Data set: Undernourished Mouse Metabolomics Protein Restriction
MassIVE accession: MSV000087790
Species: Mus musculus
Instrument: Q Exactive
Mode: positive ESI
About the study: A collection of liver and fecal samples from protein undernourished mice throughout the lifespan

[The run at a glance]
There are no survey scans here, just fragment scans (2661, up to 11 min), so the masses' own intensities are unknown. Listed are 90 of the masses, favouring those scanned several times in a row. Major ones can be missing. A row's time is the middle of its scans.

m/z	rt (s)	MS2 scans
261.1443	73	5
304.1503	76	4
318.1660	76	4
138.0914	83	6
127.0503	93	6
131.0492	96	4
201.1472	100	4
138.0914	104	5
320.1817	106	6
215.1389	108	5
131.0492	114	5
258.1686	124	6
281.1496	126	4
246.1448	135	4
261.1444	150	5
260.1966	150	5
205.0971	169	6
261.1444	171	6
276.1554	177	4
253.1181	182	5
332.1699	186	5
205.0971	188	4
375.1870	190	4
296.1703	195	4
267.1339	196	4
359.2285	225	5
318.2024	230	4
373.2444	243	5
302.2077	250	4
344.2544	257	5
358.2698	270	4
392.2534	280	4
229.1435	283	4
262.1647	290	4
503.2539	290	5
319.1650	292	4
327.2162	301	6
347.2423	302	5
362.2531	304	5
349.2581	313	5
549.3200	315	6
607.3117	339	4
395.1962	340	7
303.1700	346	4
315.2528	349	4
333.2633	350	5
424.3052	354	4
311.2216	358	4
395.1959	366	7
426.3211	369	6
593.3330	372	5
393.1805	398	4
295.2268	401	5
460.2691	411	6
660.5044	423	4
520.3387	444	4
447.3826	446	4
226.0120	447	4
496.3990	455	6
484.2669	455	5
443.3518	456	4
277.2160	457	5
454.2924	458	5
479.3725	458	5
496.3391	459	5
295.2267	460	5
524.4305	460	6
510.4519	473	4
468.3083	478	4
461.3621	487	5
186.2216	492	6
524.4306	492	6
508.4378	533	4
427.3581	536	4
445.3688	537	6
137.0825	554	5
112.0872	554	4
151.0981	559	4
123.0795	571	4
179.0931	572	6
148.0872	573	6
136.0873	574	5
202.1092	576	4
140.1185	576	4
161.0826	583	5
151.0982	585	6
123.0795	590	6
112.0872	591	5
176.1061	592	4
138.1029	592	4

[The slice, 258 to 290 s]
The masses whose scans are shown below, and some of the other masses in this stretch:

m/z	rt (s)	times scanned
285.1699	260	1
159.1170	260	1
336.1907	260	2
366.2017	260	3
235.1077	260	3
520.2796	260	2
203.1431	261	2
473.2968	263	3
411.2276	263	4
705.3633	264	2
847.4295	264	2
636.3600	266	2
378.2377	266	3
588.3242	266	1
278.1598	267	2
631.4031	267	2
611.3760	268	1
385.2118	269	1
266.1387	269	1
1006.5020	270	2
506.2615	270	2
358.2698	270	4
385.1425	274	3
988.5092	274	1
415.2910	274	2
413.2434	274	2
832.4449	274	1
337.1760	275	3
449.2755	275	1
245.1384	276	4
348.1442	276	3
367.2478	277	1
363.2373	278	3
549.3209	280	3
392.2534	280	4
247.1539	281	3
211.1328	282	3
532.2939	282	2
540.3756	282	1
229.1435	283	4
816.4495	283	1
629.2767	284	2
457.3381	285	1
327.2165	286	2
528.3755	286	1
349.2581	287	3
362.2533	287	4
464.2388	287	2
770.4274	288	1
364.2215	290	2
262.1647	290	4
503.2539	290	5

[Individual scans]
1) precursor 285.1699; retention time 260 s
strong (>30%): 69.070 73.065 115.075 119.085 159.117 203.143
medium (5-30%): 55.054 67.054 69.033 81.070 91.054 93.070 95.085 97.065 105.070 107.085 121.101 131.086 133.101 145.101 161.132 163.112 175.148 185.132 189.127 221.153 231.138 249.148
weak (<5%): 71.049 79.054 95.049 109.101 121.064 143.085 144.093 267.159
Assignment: Assigned product ions: 203.143 C14H19O+, 159.117 C12H15+, 119.085 C9H11+, 115.075 C6H11O2+. The ion is C15H25O5+. Estimated probability 0.99.

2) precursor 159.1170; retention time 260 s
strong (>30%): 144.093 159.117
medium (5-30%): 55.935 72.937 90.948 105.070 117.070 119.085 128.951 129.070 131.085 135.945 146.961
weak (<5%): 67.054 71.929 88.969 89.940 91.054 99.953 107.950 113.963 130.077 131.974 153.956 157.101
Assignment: Fragments: 131.085 C10H11+, 129.070 C10H9+, 119.085 C9H11+, 105.070 C8H9+. The ion is C12H15+. Estimated probability 0.92.

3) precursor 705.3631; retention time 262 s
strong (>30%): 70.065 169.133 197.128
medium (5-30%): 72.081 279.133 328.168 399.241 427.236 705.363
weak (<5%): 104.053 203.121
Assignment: Fragments: 169.133 C9H17N2O+, 70.065 C4H8N+. C34H53N6O8S+; most likely C34H52N6O8S as [M+H]+. No structure assigned. Estimated probability 0.81. Likely class: Polypeptides.
Structure candidates for C34H52N6O8S [M+H]+, most likely first: CSCCC(NC(=O)C(NC(=O)C1CCCN1)C(C)C)C(=O)NC(C(=O)N1CCCC1C(=O)NC(Cc1ccc(O)cc1)C(=O)O)C(C)C (in silico) (0.11); not listed (0.89)

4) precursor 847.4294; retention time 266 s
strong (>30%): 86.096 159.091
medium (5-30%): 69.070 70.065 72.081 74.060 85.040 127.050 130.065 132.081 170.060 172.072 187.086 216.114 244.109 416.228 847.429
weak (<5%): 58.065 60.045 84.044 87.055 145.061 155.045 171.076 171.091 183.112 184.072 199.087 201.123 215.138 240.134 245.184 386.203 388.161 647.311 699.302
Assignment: By mass alone: 159.091 C10H11N2+, 132.081 C9H10N+, 130.065 C9H8N+, 127.050 C5H7N2O2+, 86.096 C5H12N+. Possible markers: 159.091 (tryptophan immonium), 130.065 (indole methylene).

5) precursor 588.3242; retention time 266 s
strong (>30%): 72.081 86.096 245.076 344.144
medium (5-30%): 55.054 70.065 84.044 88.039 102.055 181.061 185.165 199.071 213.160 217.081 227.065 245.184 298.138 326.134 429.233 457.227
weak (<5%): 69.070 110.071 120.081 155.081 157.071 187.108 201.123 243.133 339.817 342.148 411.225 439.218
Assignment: Peaks explained: 344.144 C14H22N3O7+, 245.076 C9H13N2O6+, 86.096 C5H12N+, 72.081 C4H10N+. C26H46N5O10+; most likely C26H45N5O10 as [M+H]+. No structure assigned. Estimated probability 0.99. Likely class: Carboxylic acids and derivatives.

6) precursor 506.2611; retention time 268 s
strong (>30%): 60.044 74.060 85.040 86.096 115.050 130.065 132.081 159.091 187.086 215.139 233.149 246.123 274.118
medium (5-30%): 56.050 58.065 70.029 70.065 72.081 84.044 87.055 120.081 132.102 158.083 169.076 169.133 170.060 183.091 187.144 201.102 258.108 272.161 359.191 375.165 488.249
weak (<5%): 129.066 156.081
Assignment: Peaks explained: 132.081 C9H10N+, 130.065 C9H8N+, 74.060 C3H8NO+. C24H36N5O7+; most likely C24H35N5O7 as [M+H]+. No structure assigned. Estimated probability 1.00.
Structure candidates for C24H35N5O7 [M+H]+, most likely first: CC(C)CC(NC(=O)C(NC(=O)C(Cc1c[nH]c2ccccc12)NC(=O)C(N)CO)C(C)O)C(=O)O (in silico) (0.07); CCC(C)C(NC(=O)C(NC(=O)C(Cc1c[nH]c2ccccc12)NC(=O)C(N)CO)C(C)O)C(=O)O (in silico) (0.03); not listed (0.90)

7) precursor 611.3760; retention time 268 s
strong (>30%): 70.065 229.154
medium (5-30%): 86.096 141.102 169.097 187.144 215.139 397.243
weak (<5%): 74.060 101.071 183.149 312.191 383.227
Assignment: Fragment formulas: 397.243 C19H33N4O5+, 229.154 C11H21N2O3+, 70.065 C4H8N+. C29H51N6O8+; most likely C29H50N6O8 as [M+H]+. No structure assigned. Estimated probability 0.99. Likely class: Polypeptides.

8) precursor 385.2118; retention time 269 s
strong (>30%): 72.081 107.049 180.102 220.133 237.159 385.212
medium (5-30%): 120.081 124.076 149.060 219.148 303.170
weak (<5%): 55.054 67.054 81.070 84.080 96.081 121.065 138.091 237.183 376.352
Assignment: Assigned ions: 237.159 C13H21N2O2+, 220.133 C13H18NO2+, 107.049 C7H7O+, 72.081 C4H10N+. The ion is C22H29N2O4+. Estimated probability 0.98.

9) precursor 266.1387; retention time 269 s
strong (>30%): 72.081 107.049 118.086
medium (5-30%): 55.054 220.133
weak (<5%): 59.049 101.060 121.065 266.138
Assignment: Fragment formulas: 118.086 C5H12NO2+, 107.049 C7H7O+, 72.081 C4H10N+. The ion is C14H20NO4+. Estimated probability 1.00. Likely class: Carboxylic acids and derivatives.

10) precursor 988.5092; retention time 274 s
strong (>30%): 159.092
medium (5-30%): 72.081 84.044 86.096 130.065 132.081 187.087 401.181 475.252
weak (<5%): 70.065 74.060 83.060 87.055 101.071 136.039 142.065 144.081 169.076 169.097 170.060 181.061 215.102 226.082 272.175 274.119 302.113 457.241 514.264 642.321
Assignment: Fragments: 159.092 C10H11N2+, 132.081 C9H10N+, 86.096 C5H12N+, 72.081 C4H10N+. Tentative composition C45H70N11O14+. Estimated probability 0.56.

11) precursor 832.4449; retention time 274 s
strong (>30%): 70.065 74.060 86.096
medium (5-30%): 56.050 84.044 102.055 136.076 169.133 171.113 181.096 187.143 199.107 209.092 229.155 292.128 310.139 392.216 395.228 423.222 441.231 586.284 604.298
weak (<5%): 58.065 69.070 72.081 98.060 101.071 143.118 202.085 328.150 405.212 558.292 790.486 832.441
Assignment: By mass alone: 136.076 C8H10NO+, 86.096 C5H12N+, 74.060 C3H8NO+, 70.065 C4H8N+, 56.050 C3H6N+. Possible markers: 86.096 (leucine or isoleucine immonium), 70.065 (proline immonium).

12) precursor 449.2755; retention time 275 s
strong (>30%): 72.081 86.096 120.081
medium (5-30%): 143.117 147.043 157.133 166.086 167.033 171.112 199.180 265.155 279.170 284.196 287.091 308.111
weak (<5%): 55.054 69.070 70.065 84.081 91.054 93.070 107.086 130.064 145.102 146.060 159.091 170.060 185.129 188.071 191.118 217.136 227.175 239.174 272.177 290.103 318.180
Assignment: Assigned product ions: 120.081 C8H10N+, 86.096 C5H12N+, 72.081 C4H10N+. C23H37N4O5+; most likely C23H36N4O5 as [M+H]+. No structure assigned. Estimated probability 0.97. Likely class: Polypeptides.

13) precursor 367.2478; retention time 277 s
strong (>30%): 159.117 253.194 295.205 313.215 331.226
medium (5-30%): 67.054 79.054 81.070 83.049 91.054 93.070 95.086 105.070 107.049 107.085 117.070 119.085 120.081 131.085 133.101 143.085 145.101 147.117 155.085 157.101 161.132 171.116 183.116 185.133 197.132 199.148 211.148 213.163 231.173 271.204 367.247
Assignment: Fragments: 331.226 C21H31O3+, 313.215 C21H29O2+, 253.194 C19H25+, 159.117 C12H15+. C21H35O5+; most likely C21H34O5 as [M+H]+. No structure assigned. Estimated probability 0.98. Likely class: Steroids and steroid derivatives.
Structure candidates for C21H34O5 [M+H]+, most likely first: Cortolone, CC12CCC(O)CC1CCC1C2C(=O)CC2(C)C1CCC2(O)C(O)CO (0.08); CC(=O)C1(O)C(O)CC2C3CC(O)C4CC(O)CCC4(C)C3CCC21C (in silico) (0.05); not listed (0.87)

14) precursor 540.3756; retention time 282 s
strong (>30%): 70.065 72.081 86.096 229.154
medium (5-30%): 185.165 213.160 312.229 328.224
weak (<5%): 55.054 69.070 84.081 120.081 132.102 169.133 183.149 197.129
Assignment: Assigned ions: 229.154 C11H21N2O3+, 86.096 C5H12N+, 70.065 C4H8N+. C27H50N5O6+; most likely C27H49N5O6 as [M+H]+. No structure assigned. Estimated probability 0.97.

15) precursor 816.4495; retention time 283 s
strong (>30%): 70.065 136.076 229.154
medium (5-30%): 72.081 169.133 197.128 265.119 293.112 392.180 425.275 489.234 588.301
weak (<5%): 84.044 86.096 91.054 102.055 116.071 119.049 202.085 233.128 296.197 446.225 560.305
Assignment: C40H62N7O11+; most likely C40H61N7O11 as [M+H]+. No structure assigned. Estimated probability 0.90. Likely class: Carboxylic acids and derivatives.

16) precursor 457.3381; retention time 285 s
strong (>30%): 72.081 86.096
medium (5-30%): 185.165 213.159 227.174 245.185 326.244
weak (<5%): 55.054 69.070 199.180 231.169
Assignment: Fragment formulas: 213.159 C11H21N2O2+, 86.096 C5H12N+, 72.081 C4H10N+. C23H45N4O5+; most likely C23H44N4O5 as [M+H]+. No structure assigned. Estimated probability 0.99.

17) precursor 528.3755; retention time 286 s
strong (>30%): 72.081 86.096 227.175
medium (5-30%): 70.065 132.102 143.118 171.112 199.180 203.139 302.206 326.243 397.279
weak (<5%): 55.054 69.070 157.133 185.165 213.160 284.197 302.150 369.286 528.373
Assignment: Peaks explained: 227.175 C12H23N2O2+, 199.180 C11H23N2O+, 86.096 C5H12N+, 72.081 C4H10N+. C26H50N5O6+; most likely C26H49N5O6 as [M+H]+. No structure assigned. Estimated probability 0.99.

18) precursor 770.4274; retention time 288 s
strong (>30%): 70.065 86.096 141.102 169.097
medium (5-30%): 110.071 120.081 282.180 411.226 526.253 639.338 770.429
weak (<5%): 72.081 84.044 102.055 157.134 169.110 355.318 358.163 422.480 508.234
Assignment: By mass alone: 169.097 C8H13N2O2+, 141.102 C7H13N2O+, 120.081 C8H10N+, 86.096 C5H12N+, 70.065 C4H8N+. Possible markers: 86.096 (leucine or isoleucine immonium), 70.065 (proline immonium).

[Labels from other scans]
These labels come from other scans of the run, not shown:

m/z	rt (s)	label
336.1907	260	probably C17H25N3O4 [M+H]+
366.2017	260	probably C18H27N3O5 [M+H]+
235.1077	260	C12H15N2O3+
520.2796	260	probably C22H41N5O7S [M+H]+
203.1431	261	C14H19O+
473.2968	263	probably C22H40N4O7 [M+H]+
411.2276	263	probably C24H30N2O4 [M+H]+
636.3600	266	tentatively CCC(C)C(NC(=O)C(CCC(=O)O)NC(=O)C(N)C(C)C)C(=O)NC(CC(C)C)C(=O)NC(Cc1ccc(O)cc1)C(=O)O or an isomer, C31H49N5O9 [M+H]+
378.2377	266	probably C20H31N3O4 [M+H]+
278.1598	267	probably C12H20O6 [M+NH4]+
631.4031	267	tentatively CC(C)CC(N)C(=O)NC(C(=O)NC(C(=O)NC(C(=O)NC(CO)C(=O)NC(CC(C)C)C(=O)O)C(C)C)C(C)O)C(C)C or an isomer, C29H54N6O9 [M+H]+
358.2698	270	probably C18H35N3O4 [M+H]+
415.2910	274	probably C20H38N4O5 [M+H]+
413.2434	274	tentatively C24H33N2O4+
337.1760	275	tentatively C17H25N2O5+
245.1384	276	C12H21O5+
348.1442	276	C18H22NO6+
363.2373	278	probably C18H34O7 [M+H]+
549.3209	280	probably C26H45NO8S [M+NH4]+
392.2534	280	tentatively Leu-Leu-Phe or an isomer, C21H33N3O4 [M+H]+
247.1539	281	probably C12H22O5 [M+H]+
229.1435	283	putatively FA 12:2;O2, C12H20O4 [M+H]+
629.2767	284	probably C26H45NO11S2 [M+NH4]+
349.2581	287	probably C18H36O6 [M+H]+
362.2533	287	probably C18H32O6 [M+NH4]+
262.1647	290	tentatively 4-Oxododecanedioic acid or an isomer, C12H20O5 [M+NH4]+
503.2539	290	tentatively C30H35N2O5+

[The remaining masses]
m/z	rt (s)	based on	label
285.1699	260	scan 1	C15H25O5+
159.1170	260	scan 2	C12H15+
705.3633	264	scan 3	probably C34H52N6O8S [M+H]+
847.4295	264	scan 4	unknown
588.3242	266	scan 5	probably C26H45N5O10 [M+H]+
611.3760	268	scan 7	probably C29H50N6O8 [M+H]+
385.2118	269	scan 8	C22H29N2O4+
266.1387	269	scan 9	C14H20NO4+
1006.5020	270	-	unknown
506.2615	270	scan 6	probably C24H35N5O7 [M+H]+
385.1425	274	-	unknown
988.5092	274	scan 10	tentatively C45H70N11O14+
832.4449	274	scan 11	unknown
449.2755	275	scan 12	probably C23H36N4O5 [M+H]+
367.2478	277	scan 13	probably C21H34O5 [M+H]+
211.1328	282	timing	probably [M+H-H2O]+ of the molecule that gives 229.1435 (putatively FA 12:2;O2)
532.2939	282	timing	probably [M+H]+ of the molecule that gives 549.3209 (C26H45NO8S)
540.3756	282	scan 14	probably C27H49N5O6 [M+H]+
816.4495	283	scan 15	probably C40H61N7O11 [M+H]+
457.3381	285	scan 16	probably C23H44N4O5 [M+H]+
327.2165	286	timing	probably [M+H-H2O]+ of the molecule that gives 362.2533 (C18H32O6)
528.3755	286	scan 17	probably C26H49N5O6 [M+H]+
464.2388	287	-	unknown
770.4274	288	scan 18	unknown
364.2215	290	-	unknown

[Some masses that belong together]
- At 280 s, 2 masses probably come from one molecule, C26H45NO8S: 549.3209 [M+NH4]+ and 532.2939 [M+H]+.
- At 283 s, 2 masses probably come from one molecule, putatively FA 12:2;O2 (C12H20O4): 229.1435 [M+H]+ and 211.1328 [M+H-H2O]+.
- At 287 s, 2 masses probably come from one molecule, C18H32O6: 362.2533 [M+NH4]+ and 327.2165 [M+H-H2O]+.